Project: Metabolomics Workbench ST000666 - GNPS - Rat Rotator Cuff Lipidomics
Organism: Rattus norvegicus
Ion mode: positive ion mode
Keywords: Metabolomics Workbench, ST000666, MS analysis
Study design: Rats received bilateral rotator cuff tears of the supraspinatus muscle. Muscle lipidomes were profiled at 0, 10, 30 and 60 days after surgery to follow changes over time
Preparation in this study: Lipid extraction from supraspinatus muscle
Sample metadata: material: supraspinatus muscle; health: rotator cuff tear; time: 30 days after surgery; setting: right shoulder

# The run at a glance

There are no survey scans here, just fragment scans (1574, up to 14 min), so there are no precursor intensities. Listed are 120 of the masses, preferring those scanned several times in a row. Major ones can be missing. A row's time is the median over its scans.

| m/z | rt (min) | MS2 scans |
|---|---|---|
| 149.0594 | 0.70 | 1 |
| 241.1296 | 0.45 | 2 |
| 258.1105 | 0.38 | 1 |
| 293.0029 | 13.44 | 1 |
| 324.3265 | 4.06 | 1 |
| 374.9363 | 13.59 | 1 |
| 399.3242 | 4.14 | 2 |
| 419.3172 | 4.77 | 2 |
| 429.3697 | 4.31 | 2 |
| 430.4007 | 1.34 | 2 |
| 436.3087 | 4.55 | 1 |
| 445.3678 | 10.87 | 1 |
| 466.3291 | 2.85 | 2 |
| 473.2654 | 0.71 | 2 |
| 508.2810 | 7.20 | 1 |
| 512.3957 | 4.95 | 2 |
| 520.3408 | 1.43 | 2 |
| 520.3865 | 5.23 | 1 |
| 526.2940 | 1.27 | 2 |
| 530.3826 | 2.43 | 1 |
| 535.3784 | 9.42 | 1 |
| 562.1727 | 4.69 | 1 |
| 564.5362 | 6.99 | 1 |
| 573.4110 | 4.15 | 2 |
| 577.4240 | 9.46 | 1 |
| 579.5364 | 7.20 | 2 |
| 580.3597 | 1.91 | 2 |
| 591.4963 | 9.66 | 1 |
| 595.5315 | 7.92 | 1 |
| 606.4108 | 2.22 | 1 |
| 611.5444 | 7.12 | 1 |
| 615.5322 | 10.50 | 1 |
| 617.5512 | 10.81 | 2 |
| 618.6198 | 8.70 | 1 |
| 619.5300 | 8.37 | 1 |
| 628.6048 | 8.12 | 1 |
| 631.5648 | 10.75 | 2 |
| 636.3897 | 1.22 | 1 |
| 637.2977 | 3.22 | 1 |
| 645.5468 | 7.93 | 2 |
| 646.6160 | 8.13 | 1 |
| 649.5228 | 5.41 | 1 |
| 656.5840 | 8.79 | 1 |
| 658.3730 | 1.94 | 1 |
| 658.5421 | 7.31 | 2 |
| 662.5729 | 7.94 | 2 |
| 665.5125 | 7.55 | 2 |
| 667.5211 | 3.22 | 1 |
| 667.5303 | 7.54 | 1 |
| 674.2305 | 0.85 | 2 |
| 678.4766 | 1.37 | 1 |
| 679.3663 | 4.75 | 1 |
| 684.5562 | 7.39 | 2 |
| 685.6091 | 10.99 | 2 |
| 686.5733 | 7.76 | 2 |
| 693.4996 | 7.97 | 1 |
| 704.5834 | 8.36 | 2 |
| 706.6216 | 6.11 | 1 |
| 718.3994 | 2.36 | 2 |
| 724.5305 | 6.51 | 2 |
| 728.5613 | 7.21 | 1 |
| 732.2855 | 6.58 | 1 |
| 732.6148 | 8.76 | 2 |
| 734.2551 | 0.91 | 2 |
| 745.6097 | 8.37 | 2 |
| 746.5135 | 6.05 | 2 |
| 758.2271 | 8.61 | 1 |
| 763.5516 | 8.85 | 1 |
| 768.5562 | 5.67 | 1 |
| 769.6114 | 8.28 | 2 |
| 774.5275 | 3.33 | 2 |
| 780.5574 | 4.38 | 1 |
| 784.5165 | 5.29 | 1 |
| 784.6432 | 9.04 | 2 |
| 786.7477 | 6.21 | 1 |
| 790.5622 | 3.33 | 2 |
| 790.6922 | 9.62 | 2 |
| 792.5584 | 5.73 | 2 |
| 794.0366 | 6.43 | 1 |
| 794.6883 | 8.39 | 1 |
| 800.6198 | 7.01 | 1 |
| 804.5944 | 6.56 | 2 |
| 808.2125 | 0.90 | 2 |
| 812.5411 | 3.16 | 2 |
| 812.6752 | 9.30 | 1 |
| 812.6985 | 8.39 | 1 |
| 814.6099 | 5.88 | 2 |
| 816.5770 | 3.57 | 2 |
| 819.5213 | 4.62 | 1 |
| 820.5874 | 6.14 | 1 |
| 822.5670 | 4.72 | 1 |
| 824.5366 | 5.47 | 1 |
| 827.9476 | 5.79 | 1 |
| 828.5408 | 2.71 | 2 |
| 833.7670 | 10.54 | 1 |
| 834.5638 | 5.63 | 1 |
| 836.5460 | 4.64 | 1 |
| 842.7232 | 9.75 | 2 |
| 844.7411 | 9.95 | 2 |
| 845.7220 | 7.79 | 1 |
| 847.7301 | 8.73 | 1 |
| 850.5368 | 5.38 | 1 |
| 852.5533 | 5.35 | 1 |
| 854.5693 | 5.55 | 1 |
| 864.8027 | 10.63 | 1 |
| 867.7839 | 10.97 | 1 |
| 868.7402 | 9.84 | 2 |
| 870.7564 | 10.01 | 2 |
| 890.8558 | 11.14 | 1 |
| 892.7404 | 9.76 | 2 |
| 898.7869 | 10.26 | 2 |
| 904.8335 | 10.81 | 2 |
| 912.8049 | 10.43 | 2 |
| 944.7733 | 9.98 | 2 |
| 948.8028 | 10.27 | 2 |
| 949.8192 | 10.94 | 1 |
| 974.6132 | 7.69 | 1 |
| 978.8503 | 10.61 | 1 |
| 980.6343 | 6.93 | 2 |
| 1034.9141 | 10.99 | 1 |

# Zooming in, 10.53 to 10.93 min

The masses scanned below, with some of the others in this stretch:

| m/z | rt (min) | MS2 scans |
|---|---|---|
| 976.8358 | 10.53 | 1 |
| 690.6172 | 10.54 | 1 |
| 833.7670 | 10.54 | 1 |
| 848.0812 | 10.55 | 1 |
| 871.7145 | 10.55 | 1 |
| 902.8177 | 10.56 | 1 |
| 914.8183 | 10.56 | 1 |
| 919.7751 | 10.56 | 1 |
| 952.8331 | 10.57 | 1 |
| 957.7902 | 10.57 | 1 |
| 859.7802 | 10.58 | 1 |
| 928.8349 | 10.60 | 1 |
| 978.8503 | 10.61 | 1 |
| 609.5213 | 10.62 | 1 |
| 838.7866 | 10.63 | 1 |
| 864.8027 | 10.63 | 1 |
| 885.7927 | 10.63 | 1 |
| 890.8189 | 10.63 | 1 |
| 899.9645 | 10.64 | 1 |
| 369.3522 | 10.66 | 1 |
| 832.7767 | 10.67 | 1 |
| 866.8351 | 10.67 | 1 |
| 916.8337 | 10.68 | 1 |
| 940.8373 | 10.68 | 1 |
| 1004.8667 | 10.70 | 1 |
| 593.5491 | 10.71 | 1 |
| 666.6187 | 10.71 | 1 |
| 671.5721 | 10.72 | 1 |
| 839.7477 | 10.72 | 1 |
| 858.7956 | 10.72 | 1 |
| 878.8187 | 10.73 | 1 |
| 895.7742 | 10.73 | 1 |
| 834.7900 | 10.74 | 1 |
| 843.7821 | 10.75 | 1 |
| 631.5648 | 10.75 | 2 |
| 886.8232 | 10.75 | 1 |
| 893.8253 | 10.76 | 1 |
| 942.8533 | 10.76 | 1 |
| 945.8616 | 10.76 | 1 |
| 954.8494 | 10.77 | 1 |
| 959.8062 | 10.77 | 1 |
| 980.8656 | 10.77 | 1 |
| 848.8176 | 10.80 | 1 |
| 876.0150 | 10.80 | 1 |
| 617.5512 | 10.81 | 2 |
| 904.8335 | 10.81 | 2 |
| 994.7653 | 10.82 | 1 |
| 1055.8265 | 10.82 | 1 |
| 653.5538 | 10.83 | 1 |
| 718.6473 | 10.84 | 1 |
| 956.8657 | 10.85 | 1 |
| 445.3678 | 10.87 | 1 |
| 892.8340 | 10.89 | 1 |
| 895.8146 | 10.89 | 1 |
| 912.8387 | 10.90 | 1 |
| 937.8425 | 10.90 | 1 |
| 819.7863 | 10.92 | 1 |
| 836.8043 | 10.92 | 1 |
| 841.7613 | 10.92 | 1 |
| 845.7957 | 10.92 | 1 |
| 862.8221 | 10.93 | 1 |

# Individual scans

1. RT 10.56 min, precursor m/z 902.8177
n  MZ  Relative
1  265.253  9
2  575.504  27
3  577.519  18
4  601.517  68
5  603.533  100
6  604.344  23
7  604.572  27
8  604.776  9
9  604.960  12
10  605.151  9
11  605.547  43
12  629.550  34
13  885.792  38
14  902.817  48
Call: triacylglycerol; TG 54:3; C57H104O6; [M+NH4]+.
Fragment ions: m/z 265.253 C18H33O+ | m/z 575.504 C37H67O4+ | m/z 577.519 C37H69O4+ | m/z 601.517 C39H69O4+ | m/z 603.533 C39H71O4+ | m/z 629.550 C41H73O4+ | m/z 885.792 C57H105O6+ | m/z 902.817 precursor

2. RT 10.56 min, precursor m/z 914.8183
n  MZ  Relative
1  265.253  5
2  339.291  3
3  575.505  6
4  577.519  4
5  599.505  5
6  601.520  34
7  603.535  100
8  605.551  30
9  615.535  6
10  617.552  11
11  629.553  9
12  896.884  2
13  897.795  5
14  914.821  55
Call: triacylglycerol; TG 55:4; C58H104O6; [M+NH4]+. Sum composition; the individual chains are not resolved.
Fragment ions: m/z 265.253 C18H33O+ | m/z 575.505 C37H67O4+ | m/z 577.519 C37H69O4+ | m/z 599.505 C39H67O4+ | m/z 601.520 C39H69O4+ | m/z 603.535 C39H71O4+ | m/z 605.551 C39H73O4+ | m/z 615.535 C40H71O4+ | m/z 617.552 C40H73O4+ | m/z 629.553 C41H73O4+ | m/z 897.795 C58H105O6+ | m/z 914.821 precursor

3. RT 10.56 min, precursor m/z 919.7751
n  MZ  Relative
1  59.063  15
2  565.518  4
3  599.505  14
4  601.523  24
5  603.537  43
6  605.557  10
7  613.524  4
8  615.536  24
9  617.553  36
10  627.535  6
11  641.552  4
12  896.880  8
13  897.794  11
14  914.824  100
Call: Appears at about the same time as scan 2, and the two masses fit one molecule, C58H104O6, as [M+NH4]+ there and [M+Na]+ here. That would make the ion C58H104NaO6+.
Fragment ions: m/z 601.523 C39H69O4+ | m/z 603.537 C39H71O4+ | m/z 617.553 C40H73O4+

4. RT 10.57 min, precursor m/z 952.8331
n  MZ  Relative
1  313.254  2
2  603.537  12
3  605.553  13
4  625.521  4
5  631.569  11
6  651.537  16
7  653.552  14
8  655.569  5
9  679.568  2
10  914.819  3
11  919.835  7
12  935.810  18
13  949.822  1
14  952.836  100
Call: Ion formula C61H110NO6+; adduct and structure open. (p = 1.00). Likely class: Glycerolipids.
Fragment ions: m/z 313.254 C22H33O+ | m/z 603.537 C39H71O4+ | m/z 605.553 C39H73O4+ | m/z 625.521 C41H69O4+ | m/z 631.569 C41H75O4+ | m/z 651.537 C43H71O4+ | m/z 653.552 C43H73O4+ | m/z 655.569 C43H75O4+ | m/z 679.568 C45H75O4+ | m/z 914.819 C58H108NO6+ | m/z 935.810 C61H107O6+ | m/z 952.836 precursor

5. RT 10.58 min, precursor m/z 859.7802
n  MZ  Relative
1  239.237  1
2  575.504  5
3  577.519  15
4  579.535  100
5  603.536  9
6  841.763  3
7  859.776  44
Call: Likely formula C55H102O6 ([M+H]+, ion C55H103O6+). (p = 0.85).
Fragment ions: m/z 575.504 C37H67O4+ | m/z 577.519 C37H69O4+ | m/z 579.535 C37H71O4+ | m/z 603.536 C39H71O4+ | m/z 859.776 precursor

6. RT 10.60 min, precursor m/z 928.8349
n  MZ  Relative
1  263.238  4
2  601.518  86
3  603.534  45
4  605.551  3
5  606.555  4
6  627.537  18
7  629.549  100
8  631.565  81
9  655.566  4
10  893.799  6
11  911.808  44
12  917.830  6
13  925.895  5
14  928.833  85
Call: [M+NH4]+ of TG 56:4, C59H106O6 (rule-based lipid annotation).
Fragment ions: m/z 263.238 C18H31O+ | m/z 601.518 C39H69O4+ | m/z 603.534 C39H71O4+ | m/z 627.537 C41H71O4+ | m/z 629.549 C41H73O4+ | m/z 631.565 C41H75O4+ | m/z 655.566 C43H75O4+ | m/z 893.799 C59H105O5+ | m/z 911.808 C59H107O6+ | m/z 928.833 precursor

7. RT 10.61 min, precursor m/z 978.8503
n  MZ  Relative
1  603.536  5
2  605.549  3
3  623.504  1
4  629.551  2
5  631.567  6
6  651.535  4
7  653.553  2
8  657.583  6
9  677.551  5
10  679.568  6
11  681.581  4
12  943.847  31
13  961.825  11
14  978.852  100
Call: Best ion formula, uncertain: C63H112NO6+. (p = 0.69). Likely class: Glycerolipids.
Fragment ions: m/z 603.536 C39H71O4+ | m/z 605.549 C39H73O4+ | m/z 629.551 C41H73O4+ | m/z 631.567 C41H75O4+ | m/z 651.535 C43H71O4+ | m/z 653.553 C43H73O4+ | m/z 657.583 C43H77O4+ | m/z 677.551 C45H73O4+ | m/z 679.568 C45H75O4+ | m/z 681.581 C45H77O4+ | m/z 961.825 C63H109O6+ | m/z 978.852 precursor

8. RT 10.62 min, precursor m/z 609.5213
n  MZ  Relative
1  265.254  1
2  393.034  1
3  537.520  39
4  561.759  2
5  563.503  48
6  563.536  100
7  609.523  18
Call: Likely inorganic or metal-containing ion. (p = 0.65)

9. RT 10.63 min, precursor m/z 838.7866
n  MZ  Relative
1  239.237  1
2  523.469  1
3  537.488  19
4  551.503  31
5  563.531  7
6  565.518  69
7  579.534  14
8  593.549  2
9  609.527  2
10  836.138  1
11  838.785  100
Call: Lipid: TG 49:0 (C52H100O6, [M+NH4]+).
Fragment ions: m/z 537.488 C34H65O4+ | m/z 551.503 C35H67O4+ | m/z 565.518 C36H69O4+ | m/z 579.534 C37H71O4+ | m/z 838.785 precursor

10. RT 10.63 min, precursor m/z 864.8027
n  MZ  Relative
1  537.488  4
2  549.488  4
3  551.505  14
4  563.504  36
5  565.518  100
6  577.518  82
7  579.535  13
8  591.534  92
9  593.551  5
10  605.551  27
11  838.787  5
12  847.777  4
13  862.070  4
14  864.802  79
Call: [M+NH4]+ of TG 51:1, C54H102O6 (rule-based lipid annotation).
Fragment ions: m/z 537.488 C34H65O4+ | m/z 549.488 C35H65O4+ | m/z 551.505 C35H67O4+ | m/z 563.504 C36H67O4+ | m/z 565.518 C36H69O4+ | m/z 577.518 C37H69O4+ | m/z 579.535 C37H71O4+ | m/z 591.534 C38H71O4+ | m/z 593.551 C38H73O4+ | m/z 605.551 C39H73O4+ | m/z 838.787 C52H104NO6+ | m/z 847.777 C54H103O6+ | m/z 864.802 precursor

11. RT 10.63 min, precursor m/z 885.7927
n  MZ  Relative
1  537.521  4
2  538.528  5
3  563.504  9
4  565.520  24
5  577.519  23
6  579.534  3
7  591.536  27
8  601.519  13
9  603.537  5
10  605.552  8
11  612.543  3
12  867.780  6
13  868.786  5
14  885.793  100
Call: Appears at about the same time as scan 1, and together they fit one molecule, C57H104O6, as [M+NH4]+ there and [M+H]+ here. So this ion is probably C57H105O6+.
Fragment ions: m/z 563.504 C36H67O4+ | m/z 565.520 C36H69O4+ | m/z 577.519 C37H69O4+ | m/z 579.534 C37H71O4+ | m/z 591.536 C38H71O4+ | m/z 601.519 C39H69O4+ | m/z 603.537 C39H71O4+ | m/z 605.552 C39H73O4+ | m/z 867.780 C57H103O5+ | m/z 868.786 C57H104O5+• | m/z 885.793 precursor

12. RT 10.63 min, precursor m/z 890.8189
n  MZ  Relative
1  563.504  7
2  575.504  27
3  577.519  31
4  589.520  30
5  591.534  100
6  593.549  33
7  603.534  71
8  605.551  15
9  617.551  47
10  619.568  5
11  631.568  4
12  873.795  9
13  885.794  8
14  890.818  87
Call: Lipid: TG 53:2 (C56H104O6, [M+NH4]+).
Fragment ions: m/z 563.504 C36H67O4+ | m/z 575.504 C37H67O4+ | m/z 577.519 C37H69O4+ | m/z 589.520 C38H69O4+ | m/z 591.534 C38H71O4+ | m/z 593.549 C38H73O4+ | m/z 603.534 C39H71O4+ | m/z 605.551 C39H73O4+ | m/z 617.551 C40H73O4+ | m/z 619.568 C40H75O4+ | m/z 631.568 C41H75O4+ | m/z 873.795 C56H105O6+ | m/z 890.818 precursor

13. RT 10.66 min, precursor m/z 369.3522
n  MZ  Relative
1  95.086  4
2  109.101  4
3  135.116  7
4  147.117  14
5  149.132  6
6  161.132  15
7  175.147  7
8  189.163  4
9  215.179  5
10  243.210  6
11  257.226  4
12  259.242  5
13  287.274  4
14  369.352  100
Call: [M+H-H2O]+ of C27H46O; a weak lead is Cholesterol, CC(C)CCCC(C)C1CCC2C3CC=C4CC(O)CCC4(C)C3CCC12C or something close to it. (p = 0.61).
Chance of each structure for C27H46O [M+H-H2O]+: Cholesterol, CC(C)CCCC(C)C1CCC2C3CC=C4CC(O)CCC4(C)C3CCC12C 0.41 | other 0.59
Fragment ions: m/z 95.086 C7H11+ | m/z 109.101 C8H13+ | m/z 135.116 C10H15+ | m/z 147.117 C11H15+ | m/z 149.132 C11H17+ | m/z 161.132 C12H17+ | m/z 215.179 C16H23+ | m/z 243.210 C18H27+ | m/z 257.226 C19H29+ | m/z 259.242 C19H31+ | m/z 287.274 C21H35+ | m/z 369.352 precursor

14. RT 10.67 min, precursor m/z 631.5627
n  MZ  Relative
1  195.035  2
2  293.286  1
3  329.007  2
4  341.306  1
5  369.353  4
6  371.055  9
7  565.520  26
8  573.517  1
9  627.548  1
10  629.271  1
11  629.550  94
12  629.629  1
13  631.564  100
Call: Formula candidates: C36H75N2O6+ 0.29. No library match.

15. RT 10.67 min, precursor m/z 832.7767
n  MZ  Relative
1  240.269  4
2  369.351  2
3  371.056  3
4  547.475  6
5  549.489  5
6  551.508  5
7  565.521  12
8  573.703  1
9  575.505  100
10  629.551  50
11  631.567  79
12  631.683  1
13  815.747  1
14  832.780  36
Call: Best ion formula, uncertain: C53H102NO5+. (p = 0.56).
Fragment ions: m/z 240.269 C16H34N+ | m/z 547.475 C35H63O4+ | m/z 549.489 C35H65O4+ | m/z 565.521 C36H69O4+ | m/z 575.505 C37H67O4+ | m/z 631.567 C41H75O4+ | m/z 832.780 precursor

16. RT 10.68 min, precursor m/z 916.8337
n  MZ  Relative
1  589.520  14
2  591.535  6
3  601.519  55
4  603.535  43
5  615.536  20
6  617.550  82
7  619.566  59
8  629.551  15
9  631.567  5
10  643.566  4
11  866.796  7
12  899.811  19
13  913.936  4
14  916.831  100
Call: triacylglycerol; TG 55:3; C58H106O6; [M+NH4]+.
Fragment ions: m/z 589.520 C38H69O4+ | m/z 591.535 C38H71O4+ | m/z 601.519 C39H69O4+ | m/z 603.535 C39H71O4+ | m/z 615.536 C40H71O4+ | m/z 617.550 C40H73O4+ | m/z 619.566 C40H75O4+ | m/z 629.551 C41H73O4+ | m/z 631.567 C41H75O4+ | m/z 643.566 C42H75O4+ | m/z 866.796 C57H104NO4+ | m/z 899.811 C58H107O6+ | m/z 916.831 precursor

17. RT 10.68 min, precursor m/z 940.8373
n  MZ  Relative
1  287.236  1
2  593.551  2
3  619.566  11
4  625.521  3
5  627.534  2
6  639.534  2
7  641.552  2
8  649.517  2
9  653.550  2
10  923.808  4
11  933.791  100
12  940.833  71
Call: Best ion formula, uncertain: C60H110NO6+. Much of the strong signal is not assigned to this ion.

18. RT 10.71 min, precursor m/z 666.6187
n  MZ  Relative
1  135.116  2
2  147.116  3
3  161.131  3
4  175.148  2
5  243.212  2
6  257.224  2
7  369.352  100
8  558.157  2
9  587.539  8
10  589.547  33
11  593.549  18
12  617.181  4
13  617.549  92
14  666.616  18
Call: cholesteryl ester; CE 18:2; C45H76O2; [M+NH4]+. Double-bond position and branching are not determined.
Fragment ions: m/z 369.352 C27H45+ | m/z 666.616 precursor

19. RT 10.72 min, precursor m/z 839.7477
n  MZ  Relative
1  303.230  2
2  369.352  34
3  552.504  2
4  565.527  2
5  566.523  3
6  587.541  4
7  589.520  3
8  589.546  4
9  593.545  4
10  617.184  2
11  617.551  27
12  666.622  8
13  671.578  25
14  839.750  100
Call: Best ion formula, uncertain: C53H100NaO5+.
Fragment ions: m/z 303.230 C18H32NaO2+ | m/z 839.750 precursor

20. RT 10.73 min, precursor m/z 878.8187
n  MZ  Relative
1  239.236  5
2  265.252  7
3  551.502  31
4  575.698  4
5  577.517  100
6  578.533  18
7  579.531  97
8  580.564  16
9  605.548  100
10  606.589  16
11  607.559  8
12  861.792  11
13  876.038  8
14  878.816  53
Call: [M+NH4]+ of TG 52:1, C55H104O6 (rule-based lipid annotation).
Fragment ions: m/z 239.236 C16H31O+ | m/z 265.252 C18H33O+ | m/z 551.502 C35H67O4+ | m/z 861.792 C55H105O6+ | m/z 878.816 precursor

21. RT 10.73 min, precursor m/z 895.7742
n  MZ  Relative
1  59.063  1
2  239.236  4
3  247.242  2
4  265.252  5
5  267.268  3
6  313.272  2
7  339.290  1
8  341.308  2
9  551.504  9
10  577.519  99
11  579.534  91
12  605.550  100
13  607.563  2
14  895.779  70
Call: Likely formula C56H104O6 ([M+Na]+, ion C56H104NaO6+). (p = 0.93). Likely class: Glycerolipids.
Fragment ions: m/z 239.236 C16H31O+ | m/z 265.252 C18H33O+ | m/z 895.779 precursor

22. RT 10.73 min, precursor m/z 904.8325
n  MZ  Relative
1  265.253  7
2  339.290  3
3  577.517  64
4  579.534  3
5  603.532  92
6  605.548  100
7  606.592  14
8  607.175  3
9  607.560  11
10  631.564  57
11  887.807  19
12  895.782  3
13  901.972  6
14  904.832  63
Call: Lipid: TG 54:2 (C57H106O6, [M+NH4]+).
Fragment ions: m/z 265.253 C18H33O+ | m/z 577.517 C37H69O4+ | m/z 603.532 C39H71O4+ | m/z 631.564 C41H75O4+ | m/z 887.807 C57H107O6+ | m/z 904.832 precursor

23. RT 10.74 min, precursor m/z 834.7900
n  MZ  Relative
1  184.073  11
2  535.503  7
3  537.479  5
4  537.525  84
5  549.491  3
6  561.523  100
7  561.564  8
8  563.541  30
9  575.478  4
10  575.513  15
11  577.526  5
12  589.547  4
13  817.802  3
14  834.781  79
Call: Level 3: C53H100O5 | [M+NH4]+ | TG O-50:2 or isomer.
Fragment ions: m/z 537.525 C35H69O3+ | m/z 561.523 C37H69O3+ | m/z 563.541 C37H71O3+

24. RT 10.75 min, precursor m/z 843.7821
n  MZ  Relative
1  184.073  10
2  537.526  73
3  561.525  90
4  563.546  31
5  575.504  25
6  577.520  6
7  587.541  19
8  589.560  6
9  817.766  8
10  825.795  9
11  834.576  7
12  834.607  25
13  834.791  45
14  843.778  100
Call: Best ion formula, uncertain: C55H103O5+.
Fragment ions: m/z 537.526 C35H69O3+ | m/z 561.525 C37H69O3+ | m/z 575.504 C37H67O4+ | m/z 577.520 C37H69O4+ | m/z 587.541 C39H71O3+ | m/z 817.766 C53H101O5+ | m/z 843.778 precursor

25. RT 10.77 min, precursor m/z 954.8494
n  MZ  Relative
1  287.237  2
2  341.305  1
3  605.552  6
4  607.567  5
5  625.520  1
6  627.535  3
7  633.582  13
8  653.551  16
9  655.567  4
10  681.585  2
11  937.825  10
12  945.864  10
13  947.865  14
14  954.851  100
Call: Lipid: TG 58:5 (C61H108O6, [M+NH4]+).
Fragment ions: m/z 287.237 C20H31O+ | m/z 341.305 C21H41O3+ | m/z 605.552 C39H73O4+ | m/z 607.567 C39H75O4+ | m/z 625.520 C41H69O4+ | m/z 627.535 C41H71O4+ | m/z 633.582 C41H77O4+ | m/z 653.551 C43H73O4+ | m/z 655.567 C43H75O4+ | m/z 681.585 C45H77O4+ | m/z 937.825 C61H109O6+ | m/z 954.851 precursor

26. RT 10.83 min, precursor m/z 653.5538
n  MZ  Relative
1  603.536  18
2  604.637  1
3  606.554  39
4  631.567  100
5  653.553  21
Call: Likely inorganic or metal-containing ion. (p = 0.65)

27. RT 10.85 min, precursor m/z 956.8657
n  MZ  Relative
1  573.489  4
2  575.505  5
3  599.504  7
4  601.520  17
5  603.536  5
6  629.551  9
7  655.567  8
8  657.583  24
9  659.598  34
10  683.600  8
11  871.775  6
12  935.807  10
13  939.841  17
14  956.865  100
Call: Lipid: TG 58:4 (C61H110O6, [M+NH4]+).
Fragment ions: m/z 573.489 C37H65O4+ | m/z 575.505 C37H67O4+ | m/z 599.504 C39H67O4+ | m/z 601.520 C39H69O4+ | m/z 603.536 C39H71O4+ | m/z 629.551 C41H73O4+ | m/z 655.567 C43H75O4+ | m/z 657.583 C43H77O4+ | m/z 659.598 C43H79O4+ | m/z 683.600 C45H79O4+ | m/z 871.775 C56H103O6+ | m/z 939.841 C61H111O6+ | m/z 956.865 precursor

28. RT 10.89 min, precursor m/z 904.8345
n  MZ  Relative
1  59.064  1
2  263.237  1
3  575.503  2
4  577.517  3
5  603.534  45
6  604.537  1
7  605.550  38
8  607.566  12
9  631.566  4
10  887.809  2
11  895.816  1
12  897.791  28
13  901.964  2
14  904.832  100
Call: Level 3: TG 54:2 | C57H106O6 | [M+NH4]+.
Fragment ions: m/z 577.517 C37H69O4+ | m/z 603.534 C39H71O4+ | m/z 605.550 C39H73O4+ | m/z 607.566 C39H75O4+ | m/z 631.566 C41H75O4+ | m/z 887.809 C57H107O6+ | m/z 904.832 precursor

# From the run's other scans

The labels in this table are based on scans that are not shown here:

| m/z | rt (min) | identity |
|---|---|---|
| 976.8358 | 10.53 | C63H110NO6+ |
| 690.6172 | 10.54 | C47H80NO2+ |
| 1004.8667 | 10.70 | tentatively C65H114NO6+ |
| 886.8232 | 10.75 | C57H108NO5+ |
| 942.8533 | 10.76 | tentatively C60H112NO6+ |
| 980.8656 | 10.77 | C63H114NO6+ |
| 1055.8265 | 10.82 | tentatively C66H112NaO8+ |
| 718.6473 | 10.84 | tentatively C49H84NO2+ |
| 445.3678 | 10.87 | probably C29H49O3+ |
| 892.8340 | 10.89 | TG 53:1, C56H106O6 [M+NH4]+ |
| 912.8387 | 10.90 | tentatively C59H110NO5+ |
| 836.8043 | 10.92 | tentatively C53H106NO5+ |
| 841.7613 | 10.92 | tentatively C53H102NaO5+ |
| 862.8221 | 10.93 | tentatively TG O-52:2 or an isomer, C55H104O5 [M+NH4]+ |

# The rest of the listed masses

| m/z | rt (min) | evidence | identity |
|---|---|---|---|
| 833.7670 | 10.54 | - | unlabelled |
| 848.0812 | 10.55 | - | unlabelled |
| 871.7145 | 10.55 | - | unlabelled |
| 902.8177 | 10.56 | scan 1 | TG 54:3, C57H104O6 [M+NH4]+ |
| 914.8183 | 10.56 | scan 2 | TG 55:4, C58H104O6 [M+NH4]+ |
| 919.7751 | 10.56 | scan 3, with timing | probably [M+Na]+ of the molecule that gives 914.8183 (TG 55:4) |
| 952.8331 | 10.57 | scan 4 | C61H110NO6+ |
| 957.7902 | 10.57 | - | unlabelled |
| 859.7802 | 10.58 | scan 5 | probably C55H102O6 [M+H]+ |
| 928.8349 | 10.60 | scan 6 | TG 56:4, C59H106O6 [M+NH4]+ |
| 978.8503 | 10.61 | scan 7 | tentatively C63H112NO6+ |
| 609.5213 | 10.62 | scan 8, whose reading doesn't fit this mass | unlabelled |
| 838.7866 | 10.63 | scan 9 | TG 49:0, C52H100O6 [M+NH4]+ |
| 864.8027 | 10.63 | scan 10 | TG 51:1, C54H102O6 [M+NH4]+ |
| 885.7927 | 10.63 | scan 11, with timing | probably [M+H]+ of the molecule that gives 902.8177 (TG 54:3) |
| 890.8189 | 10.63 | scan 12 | TG 53:2, C56H104O6 [M+NH4]+ |
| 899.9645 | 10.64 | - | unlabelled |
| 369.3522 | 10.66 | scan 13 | tentatively Cholesterol or an isomer, C27H46O [M+H-H2O]+ |
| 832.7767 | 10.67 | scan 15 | tentatively C53H102NO5+ |
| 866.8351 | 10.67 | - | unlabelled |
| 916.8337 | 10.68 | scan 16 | TG 55:3, C58H106O6 [M+NH4]+ |
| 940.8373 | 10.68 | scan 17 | tentatively C60H110NO6+ (the spectrum may be mixed) |
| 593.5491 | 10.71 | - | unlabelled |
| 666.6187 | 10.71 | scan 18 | CE 18:2, C45H76O2 [M+NH4]+ |
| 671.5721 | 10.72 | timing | probably [M+Na]+ of the molecule that gives 666.6187 (CE 18:2) |
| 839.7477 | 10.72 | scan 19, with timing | probably [M+Na]+ of the molecule that gives 834.7900 (tentatively TG O-50:2 or an isomer) |
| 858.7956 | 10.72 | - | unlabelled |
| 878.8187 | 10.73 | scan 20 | TG 52:1, C55H104O6 [M+NH4]+ |
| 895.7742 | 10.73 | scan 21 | probably C56H104O6 [M+Na]+ |
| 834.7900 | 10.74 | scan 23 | tentatively TG O-50:2 or an isomer, C53H100O5 [M+NH4]+ |
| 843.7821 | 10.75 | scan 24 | tentatively C55H103O5+ |
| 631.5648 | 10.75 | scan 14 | unlabelled |
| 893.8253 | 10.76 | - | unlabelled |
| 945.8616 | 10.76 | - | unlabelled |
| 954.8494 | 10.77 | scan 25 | TG 58:5, C61H108O6 [M+NH4]+ |
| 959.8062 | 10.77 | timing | probably [M+Na]+ of the molecule that gives 954.8494 (TG 58:5) |
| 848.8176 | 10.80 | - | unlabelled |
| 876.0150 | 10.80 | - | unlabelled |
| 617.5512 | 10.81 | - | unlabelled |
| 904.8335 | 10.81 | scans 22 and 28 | TG 54:2, C57H106O6 [M+NH4]+ |
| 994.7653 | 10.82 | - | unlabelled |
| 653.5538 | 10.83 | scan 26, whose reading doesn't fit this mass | unlabelled |
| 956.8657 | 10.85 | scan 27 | TG 58:4, C61H110O6 [M+NH4]+ |
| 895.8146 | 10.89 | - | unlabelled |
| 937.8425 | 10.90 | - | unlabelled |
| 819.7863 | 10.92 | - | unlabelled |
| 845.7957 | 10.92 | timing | probably [M+H]+ of the molecule that gives 862.8221 (tentatively TG O-52:2 or an isomer) |

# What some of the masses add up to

- At 10.56 min, 2 masses probably come from one molecule, TG 54:3 (C57H104O6): 902.8177 [M+NH4]+ and 885.7927 [M+H]+.
- At 10.56 min, 2 masses probably come from one molecule, TG 55:4 (C58H104O6): 914.8183 [M+NH4]+ and 919.7751 [M+Na]+.
- At 10.71 min, 2 masses probably come from one molecule, CE 18:2 (C45H76O2): 666.6187 [M+NH4]+ and 671.5721 [M+Na]+.
- At 10.74 min, 2 masses probably come from one molecule, tentatively TG O-50:2 or an isomer (C53H100O5): 834.7900 [M+NH4]+ and 839.7477 [M+Na]+.
- At 10.77 min, 2 masses probably come from one molecule, TG 58:5 (C61H108O6): 954.8494 [M+NH4]+ and 959.8062 [M+Na]+.
- At 10.93 min, 2 masses probably come from one molecule, tentatively TG O-52:2 or an isomer (C55H104O5): 862.8221 [M+NH4]+ and 845.7957 [M+H]+.